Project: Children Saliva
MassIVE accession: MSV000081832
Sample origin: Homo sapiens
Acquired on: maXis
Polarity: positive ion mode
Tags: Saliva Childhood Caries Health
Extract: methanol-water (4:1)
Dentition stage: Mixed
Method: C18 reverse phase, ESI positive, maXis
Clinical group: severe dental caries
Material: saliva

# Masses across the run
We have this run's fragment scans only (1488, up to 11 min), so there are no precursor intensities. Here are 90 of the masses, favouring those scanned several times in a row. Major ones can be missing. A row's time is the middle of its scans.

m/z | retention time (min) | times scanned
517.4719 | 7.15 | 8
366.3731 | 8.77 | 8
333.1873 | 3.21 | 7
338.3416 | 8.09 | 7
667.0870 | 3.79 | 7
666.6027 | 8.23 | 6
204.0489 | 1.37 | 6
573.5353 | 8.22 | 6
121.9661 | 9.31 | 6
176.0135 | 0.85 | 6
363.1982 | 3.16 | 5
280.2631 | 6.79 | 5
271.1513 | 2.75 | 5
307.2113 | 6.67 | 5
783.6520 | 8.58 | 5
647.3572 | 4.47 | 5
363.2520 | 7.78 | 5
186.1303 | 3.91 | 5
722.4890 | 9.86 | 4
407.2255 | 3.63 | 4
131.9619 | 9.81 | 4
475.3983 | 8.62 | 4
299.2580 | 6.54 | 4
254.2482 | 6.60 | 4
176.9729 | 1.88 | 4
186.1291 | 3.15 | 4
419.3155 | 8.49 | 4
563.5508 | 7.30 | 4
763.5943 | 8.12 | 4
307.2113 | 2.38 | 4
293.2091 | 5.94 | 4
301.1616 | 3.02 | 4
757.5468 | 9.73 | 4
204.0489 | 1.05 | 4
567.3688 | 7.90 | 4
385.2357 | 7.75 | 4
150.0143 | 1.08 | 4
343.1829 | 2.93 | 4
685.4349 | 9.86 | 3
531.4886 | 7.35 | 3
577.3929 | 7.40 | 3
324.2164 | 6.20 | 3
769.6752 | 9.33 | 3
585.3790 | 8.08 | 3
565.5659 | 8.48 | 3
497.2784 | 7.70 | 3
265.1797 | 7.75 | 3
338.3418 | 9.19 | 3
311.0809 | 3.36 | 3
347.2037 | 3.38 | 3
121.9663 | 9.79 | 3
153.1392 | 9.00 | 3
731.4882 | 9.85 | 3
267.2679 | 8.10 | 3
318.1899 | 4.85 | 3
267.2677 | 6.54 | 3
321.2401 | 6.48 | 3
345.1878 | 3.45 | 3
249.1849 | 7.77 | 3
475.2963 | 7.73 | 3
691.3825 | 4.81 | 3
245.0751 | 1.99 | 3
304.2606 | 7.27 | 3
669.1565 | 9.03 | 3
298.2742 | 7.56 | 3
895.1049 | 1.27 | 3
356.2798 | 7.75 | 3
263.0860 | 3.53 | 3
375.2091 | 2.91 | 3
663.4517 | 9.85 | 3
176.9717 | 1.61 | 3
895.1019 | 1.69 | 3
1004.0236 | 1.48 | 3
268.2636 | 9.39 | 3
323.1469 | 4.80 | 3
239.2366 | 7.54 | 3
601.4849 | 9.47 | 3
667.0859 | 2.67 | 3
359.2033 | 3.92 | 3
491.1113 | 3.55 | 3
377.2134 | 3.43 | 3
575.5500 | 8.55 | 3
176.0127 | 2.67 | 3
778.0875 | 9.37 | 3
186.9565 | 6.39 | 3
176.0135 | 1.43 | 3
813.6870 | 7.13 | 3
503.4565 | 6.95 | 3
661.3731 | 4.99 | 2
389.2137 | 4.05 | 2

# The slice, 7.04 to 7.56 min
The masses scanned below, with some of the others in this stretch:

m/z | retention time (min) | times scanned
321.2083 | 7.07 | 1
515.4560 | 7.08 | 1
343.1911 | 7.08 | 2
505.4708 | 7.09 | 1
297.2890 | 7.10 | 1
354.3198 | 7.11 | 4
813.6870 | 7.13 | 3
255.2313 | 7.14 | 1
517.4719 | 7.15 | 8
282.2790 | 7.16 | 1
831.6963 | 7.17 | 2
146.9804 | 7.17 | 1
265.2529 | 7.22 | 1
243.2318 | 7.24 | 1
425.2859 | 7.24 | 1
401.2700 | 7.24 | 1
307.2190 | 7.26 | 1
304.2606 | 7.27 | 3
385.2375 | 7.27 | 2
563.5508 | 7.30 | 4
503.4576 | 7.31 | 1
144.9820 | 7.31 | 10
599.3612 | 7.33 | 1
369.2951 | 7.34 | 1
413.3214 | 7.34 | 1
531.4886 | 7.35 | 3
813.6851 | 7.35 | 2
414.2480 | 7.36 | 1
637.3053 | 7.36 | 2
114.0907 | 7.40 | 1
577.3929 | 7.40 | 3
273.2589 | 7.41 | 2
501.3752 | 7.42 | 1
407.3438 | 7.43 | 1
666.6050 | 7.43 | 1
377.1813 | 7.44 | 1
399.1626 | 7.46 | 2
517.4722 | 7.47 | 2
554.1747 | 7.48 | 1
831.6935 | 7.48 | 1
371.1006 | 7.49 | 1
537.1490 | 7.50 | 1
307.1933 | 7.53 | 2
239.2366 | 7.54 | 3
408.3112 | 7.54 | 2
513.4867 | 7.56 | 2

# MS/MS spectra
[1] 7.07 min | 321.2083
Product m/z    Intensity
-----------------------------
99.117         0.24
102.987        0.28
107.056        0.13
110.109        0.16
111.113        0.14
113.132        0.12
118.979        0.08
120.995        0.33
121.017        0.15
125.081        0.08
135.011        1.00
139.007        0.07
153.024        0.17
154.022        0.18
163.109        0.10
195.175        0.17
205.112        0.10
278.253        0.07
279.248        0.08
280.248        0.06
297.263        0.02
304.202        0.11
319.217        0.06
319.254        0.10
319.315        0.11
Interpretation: C16H33O4S+; most likely C16H32O4S as [M+H]+. No structure assigned. This scan alone may not settle the call.
Peaks: 99.117 C7H15+; 113.132 C8H17+; 118.979 C3H3O3S+; 120.995 C3H5O3S+; 135.011 C4H7O3S+; 139.007 C3H7O4S+; 195.175 C13H23O+

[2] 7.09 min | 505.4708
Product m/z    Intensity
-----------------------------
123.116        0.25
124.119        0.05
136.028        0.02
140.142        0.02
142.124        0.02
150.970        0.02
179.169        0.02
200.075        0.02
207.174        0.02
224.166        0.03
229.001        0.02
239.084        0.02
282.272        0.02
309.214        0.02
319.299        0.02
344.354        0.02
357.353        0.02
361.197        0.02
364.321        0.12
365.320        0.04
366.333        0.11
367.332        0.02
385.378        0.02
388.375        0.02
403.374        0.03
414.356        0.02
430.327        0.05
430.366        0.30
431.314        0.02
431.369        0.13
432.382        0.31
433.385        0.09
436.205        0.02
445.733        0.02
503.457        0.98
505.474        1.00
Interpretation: By mass alone: 123.116 C9H15+. Ranked ion formulas (unconfirmed): C32H61N2O2+, score 0.14. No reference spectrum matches.

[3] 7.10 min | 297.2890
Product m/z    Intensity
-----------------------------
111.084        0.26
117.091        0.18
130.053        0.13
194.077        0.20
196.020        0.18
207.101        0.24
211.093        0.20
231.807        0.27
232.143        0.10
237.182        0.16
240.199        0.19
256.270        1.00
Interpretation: Tentative composition C18H37N2O+. This scan alone may not settle the call. Much of the strong signal is not assigned to this ion.

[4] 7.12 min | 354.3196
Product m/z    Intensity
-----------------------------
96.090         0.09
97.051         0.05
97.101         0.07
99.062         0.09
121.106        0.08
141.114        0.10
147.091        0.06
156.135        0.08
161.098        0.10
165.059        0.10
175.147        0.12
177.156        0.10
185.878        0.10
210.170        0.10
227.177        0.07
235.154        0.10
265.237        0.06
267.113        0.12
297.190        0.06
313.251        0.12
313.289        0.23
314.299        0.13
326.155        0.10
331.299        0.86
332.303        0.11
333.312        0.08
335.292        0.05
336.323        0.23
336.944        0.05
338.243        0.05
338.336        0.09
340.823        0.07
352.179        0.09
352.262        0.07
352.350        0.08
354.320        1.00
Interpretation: By mass alone: 147.091 C9H11N2+, 97.101 C7H13+. No confident formula. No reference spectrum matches.

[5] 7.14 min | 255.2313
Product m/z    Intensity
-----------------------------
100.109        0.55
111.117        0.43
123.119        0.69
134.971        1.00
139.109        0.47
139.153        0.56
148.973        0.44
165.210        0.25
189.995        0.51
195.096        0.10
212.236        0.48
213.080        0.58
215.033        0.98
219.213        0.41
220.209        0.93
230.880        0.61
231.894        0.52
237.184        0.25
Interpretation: Tentative composition C16H31O2+. This scan alone may not settle the call. Much of the strong signal is not assigned to this ion.

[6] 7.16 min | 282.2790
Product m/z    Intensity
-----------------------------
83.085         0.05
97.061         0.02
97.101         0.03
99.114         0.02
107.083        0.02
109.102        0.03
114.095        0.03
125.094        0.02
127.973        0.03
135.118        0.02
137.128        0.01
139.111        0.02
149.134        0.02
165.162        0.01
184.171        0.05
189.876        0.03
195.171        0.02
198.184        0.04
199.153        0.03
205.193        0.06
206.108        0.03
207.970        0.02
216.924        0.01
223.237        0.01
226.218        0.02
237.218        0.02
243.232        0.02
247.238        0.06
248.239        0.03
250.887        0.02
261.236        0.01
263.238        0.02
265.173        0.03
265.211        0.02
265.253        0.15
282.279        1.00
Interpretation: Tentatively the lipid FA 18:1 amide (C18H35NO, [M+H]+).

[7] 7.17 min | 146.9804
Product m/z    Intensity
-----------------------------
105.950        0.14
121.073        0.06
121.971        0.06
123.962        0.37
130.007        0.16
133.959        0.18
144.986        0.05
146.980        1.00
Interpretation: Likely inorganic or metal-containing ion.

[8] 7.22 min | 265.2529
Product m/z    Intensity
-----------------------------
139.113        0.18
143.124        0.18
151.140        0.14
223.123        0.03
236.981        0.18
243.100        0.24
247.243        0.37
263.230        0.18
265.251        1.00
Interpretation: Appears at about the same time as scan 6, and together they fit one molecule, C18H35NO, as [M+H]+ there and [M+H-NH3]+ here. So this ion is probably C18H33O+.

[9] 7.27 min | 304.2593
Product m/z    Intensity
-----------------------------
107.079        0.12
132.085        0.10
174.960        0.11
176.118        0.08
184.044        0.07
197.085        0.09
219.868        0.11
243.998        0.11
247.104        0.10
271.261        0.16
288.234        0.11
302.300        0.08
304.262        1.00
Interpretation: Tentative composition C18H35NNaO+. Another ion of the same compound would help confirm this.

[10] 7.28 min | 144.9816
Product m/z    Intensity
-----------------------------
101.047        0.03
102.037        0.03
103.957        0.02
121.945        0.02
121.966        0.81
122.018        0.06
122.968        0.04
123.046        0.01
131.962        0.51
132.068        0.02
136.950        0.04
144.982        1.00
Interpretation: Likely inorganic or metal-containing ion.

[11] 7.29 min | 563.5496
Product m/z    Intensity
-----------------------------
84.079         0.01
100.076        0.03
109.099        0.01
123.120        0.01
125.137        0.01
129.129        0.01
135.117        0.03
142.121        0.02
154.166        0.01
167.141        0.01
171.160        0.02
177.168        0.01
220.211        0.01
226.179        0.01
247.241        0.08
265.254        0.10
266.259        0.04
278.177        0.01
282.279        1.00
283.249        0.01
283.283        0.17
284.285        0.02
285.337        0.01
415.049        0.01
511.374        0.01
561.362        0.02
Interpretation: Tentative composition C36H71N2O2+. This scan alone may not settle the call.
Peaks: 247.241 C18H31+; 282.279 C18H36NO+

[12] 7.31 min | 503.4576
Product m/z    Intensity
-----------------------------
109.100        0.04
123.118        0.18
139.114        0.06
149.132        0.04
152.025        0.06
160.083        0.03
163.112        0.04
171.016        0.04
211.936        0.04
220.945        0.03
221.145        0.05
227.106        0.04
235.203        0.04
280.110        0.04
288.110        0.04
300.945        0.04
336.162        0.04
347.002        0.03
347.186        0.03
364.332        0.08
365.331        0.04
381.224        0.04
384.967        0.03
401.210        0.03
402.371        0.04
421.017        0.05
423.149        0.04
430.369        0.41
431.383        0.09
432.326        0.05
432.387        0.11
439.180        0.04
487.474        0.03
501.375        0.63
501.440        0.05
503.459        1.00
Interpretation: By mass alone: 163.112 C11H15O+, 149.132 C11H17+. No confident formula. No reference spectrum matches.

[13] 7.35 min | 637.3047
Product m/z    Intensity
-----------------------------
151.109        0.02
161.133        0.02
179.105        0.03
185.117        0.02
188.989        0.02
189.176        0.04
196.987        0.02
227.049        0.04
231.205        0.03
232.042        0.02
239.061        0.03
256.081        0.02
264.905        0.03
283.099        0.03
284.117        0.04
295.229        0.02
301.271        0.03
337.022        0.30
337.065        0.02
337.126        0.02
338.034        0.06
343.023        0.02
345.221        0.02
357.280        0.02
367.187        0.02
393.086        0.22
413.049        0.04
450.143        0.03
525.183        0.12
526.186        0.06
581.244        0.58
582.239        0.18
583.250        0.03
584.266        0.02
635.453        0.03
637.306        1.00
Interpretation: Tentative composition C33H51O8P2+.
Chance of each structure for C33H50O8P2 [M+H]+: CC(C)(C)c1ccc(OP2(=O)OCC3(CO2)COP(=O)(Oc2ccc(C(C)(C)C)cc2C(C)(C)C)OC3)c(C(C)(C)C)c1, p=47%; other, p=53%
Peaks: 393.086 C15H23O8P2+; 525.183 C25H35O8P2+; 581.244 C29H43O8P2+ (loss of C4H8); 637.306 precursor

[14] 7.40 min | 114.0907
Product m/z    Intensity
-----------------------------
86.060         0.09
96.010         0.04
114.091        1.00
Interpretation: Tentative composition C6H12NO+. May be an in-source fragment.
Peaks: 86.060 C4H8NO+ (loss of C2H4); 114.091 precursor

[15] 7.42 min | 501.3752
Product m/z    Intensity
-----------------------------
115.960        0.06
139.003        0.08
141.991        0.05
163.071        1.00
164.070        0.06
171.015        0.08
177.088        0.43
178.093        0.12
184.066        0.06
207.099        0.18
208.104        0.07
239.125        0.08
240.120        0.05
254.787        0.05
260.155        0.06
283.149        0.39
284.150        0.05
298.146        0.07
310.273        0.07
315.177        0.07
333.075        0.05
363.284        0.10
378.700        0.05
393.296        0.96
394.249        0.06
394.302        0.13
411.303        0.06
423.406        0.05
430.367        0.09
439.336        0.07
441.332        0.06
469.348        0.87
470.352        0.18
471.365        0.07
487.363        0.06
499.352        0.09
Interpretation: Tentative composition C24H49N6O5+.
Peaks: 163.071 C5H11N2O4+; 164.070 C9H10NO2+; 171.015 C4H3N4O4+; 177.088 C7H9N6+; 207.099 C8H11N6O+; 239.125 C9H15N6O2+; 310.273 C19H36NO2+; 315.177 C12H23N6O4+; 363.284 C18H39N2O5+; 439.336 C22H43N6O3+ (loss of C2H6O2); 469.348 C23H45N6O4+ (loss of CH4O); 471.365 C23H47N6O4+ (loss of CH2O); 487.363 C23H47N6O5+ (loss of CH2)

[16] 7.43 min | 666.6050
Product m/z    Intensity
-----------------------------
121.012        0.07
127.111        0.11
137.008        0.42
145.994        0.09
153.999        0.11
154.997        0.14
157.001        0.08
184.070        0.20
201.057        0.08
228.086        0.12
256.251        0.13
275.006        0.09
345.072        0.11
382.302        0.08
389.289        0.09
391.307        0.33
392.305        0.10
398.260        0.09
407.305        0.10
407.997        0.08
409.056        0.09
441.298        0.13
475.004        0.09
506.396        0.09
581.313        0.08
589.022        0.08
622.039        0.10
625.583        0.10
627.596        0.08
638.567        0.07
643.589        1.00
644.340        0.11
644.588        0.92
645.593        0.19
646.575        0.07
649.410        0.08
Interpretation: Tentative composition C41H80NO5+. Much of the strong signal is not assigned to this ion.

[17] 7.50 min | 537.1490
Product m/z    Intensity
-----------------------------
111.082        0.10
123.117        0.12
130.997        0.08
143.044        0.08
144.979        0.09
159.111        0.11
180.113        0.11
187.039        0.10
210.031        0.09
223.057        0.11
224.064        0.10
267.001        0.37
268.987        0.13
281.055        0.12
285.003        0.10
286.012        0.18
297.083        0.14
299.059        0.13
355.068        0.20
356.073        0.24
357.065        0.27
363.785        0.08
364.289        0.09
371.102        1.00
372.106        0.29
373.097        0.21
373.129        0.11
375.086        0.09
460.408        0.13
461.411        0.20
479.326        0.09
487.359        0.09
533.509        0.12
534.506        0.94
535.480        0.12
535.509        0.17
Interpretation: By mass alone: 143.044 C5H7N2O3+, 123.117 C9H15+. No confident formula. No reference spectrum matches.

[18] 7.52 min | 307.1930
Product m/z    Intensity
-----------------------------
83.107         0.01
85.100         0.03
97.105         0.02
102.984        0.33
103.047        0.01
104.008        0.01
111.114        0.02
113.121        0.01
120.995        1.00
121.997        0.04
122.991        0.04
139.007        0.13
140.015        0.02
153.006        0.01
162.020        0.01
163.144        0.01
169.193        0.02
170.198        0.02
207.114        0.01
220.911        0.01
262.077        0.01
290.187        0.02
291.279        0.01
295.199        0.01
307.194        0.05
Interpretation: Ranked ion formulas (unconfirmed): C15H31O4S+, score 0.11. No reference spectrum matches.

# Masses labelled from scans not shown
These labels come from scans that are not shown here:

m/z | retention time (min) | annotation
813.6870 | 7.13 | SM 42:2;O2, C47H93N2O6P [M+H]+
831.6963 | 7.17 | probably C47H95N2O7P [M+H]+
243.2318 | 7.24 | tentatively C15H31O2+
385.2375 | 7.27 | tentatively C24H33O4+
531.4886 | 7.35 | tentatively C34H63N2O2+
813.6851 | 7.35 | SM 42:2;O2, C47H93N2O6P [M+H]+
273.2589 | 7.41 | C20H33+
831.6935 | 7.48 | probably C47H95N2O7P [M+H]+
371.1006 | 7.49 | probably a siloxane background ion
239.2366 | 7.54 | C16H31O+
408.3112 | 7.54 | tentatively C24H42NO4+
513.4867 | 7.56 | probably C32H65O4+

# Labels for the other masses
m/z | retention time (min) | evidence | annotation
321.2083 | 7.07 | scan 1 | probably C16H32O4S [M+H]+
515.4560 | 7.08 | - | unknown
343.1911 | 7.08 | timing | probably [M+Na]+ of the molecule that gives 321.2083 (C16H32O4S)
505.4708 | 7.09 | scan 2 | unknown
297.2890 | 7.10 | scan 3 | tentatively C18H37N2O+ (the spectrum may be mixed)
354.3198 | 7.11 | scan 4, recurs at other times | unknown (perhaps background, or a peak's tail)
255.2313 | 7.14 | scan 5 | tentatively C16H31O2+ (the spectrum may be mixed)
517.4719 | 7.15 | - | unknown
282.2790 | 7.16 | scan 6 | tentatively FA 18:1 amide, C18H35NO [M+H]+, usually a lab contaminant
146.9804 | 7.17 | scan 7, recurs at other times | probably an inorganic or metal-containing ion (perhaps background, or a peak's tail)
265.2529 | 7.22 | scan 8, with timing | probably [M+H-NH3]+ of the molecule that gives 282.2790 (tentatively FA 18:1 amide), usually a lab contaminant
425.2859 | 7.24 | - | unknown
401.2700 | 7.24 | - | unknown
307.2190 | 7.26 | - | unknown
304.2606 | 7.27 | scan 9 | tentatively C18H35NNaO+
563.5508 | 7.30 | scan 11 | tentatively C36H71N2O2+
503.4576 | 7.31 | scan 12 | unknown
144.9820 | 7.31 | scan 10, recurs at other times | probably an inorganic or metal-containing ion (perhaps background, or a peak's tail)
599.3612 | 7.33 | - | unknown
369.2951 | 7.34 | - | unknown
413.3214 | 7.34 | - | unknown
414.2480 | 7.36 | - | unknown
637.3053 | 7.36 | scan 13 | tentatively C33H51O8P2+
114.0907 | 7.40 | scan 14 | tentatively C6H12NO+
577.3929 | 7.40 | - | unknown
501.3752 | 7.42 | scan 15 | tentatively C24H49N6O5+
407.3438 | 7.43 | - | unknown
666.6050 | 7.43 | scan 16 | tentatively C41H80NO5+ (the spectrum may be mixed)
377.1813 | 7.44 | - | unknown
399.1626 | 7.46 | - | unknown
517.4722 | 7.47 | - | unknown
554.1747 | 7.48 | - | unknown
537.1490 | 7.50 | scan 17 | unknown
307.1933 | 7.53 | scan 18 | unknown

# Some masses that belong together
- At 7.07 min, 2 masses probably come from one molecule, C16H32O4S: 321.2083 [M+H]+ and 343.1911 [M+Na]+.
- At 7.16 min, 2 masses probably come from one molecule, tentatively FA 18:1 amide (C18H35NO), usually a lab contaminant: 282.2790 [M+H]+ and 265.2529 [M+H-NH3]+.